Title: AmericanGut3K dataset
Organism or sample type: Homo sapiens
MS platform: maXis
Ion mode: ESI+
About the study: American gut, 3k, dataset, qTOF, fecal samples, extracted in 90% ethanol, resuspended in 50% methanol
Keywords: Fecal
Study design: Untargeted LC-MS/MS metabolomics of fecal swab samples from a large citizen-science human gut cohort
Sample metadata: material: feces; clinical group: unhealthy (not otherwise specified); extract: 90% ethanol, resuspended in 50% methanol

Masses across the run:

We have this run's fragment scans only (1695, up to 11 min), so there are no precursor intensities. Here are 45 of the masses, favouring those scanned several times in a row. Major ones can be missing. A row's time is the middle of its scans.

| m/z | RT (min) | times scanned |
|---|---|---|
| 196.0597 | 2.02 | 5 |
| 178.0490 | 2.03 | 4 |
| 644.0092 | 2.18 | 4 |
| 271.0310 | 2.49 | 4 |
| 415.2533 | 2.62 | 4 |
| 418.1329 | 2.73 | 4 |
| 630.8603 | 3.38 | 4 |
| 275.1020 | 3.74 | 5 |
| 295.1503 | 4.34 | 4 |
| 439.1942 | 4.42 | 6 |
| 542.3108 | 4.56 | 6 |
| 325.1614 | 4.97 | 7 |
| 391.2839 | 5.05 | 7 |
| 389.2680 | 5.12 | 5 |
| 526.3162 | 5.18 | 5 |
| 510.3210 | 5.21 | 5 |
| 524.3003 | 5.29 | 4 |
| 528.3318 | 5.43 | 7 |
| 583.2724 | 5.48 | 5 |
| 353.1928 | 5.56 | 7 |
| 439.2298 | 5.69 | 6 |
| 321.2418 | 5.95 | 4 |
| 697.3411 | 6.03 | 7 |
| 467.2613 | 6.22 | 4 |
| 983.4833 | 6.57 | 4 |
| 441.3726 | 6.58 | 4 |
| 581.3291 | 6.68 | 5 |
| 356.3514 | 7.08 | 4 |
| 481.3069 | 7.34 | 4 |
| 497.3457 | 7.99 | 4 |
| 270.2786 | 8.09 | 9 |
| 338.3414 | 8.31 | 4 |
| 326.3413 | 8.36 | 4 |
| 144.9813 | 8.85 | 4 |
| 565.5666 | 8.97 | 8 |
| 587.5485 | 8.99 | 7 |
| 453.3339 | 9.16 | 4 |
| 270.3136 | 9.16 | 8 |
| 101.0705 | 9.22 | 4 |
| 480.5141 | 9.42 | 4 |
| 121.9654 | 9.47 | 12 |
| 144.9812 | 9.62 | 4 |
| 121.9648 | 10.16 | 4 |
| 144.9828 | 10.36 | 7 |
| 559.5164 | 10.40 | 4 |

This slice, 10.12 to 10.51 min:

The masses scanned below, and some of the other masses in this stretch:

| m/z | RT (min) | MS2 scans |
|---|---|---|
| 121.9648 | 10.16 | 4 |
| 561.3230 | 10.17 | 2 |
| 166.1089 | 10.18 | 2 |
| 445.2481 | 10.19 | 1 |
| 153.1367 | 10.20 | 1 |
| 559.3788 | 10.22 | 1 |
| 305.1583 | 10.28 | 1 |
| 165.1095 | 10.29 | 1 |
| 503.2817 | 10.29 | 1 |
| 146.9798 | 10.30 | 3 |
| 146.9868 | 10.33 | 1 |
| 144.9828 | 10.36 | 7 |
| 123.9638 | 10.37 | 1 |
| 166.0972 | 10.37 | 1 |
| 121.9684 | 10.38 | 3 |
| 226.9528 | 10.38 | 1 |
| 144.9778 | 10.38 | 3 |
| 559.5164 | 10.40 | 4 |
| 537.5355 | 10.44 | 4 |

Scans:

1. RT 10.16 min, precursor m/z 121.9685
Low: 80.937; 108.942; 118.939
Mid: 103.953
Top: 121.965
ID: Reads as inorganic or metal-containing ion.

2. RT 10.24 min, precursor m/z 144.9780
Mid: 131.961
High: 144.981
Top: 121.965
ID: Reads as inorganic or metal-containing ion. This scan alone may not settle the call.

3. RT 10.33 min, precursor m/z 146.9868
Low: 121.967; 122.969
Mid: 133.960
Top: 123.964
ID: Reads as inorganic or metal-containing ion.

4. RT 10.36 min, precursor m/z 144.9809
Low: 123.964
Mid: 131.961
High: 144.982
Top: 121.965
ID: Reads as inorganic or metal-containing ion.

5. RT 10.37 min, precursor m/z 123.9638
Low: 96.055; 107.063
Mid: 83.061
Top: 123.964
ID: Reads as inorganic or metal-containing ion. This scan alone may not settle the call.

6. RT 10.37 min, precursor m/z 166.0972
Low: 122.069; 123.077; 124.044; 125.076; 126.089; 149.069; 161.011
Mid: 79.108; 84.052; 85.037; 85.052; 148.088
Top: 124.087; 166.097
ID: C8H12N3O+; most likely C8H11N3O as [M+H]+. No structure assigned. This scan alone may not settle the call.
Peaks:
  124.087: C6H10N3+ loss of C2H2O
  166.097: C8H12N3O+ precursor

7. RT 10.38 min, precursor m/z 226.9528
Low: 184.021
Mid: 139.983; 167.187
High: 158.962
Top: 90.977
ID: Reads as salt cluster ion.

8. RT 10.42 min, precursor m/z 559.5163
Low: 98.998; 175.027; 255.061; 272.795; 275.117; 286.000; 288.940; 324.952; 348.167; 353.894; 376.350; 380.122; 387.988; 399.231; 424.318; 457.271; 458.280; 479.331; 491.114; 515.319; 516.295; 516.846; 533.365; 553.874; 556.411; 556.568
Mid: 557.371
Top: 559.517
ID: Best ion formula, uncertain: C34H68N2NaO2+. This ion alone may not settle the call.

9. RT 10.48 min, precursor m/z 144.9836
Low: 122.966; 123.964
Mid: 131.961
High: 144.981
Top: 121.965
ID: Best ion formula, uncertain: C5H2N2NaS+. This scan alone may not settle the call. Some main peaks are unassigned, so the spectrum may be mixed.

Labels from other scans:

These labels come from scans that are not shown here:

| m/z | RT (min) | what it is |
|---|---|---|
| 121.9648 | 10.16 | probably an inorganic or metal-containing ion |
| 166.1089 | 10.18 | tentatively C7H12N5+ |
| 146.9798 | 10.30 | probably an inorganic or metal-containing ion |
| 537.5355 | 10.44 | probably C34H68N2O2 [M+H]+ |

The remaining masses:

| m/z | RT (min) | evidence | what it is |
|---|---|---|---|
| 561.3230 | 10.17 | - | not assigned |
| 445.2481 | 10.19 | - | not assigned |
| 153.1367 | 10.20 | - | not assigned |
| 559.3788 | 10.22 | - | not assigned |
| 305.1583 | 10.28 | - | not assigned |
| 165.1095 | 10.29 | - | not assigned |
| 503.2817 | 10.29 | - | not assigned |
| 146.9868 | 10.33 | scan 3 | probably an inorganic or metal-containing ion |
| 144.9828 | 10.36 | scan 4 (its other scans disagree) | probably an inorganic or metal-containing ion |
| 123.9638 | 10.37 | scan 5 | probably an inorganic or metal-containing ion |
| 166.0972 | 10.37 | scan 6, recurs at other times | probably C8H11N3O [M+H]+ (perhaps background, or a peak's tail) |
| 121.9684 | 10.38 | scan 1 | probably an inorganic or metal-containing ion |
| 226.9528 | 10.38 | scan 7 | probably a salt cluster ion |
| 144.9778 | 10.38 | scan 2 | probably an inorganic or metal-containing ion |
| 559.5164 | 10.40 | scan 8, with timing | probably [M+Na]+ of the molecule that gives 537.5355 (C34H68N2O2) |

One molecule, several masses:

- At 10.44 min, 2 masses probably come from one molecule, C34H68N2O2: 537.5355 [M+H]+ and 559.5164 [M+Na]+.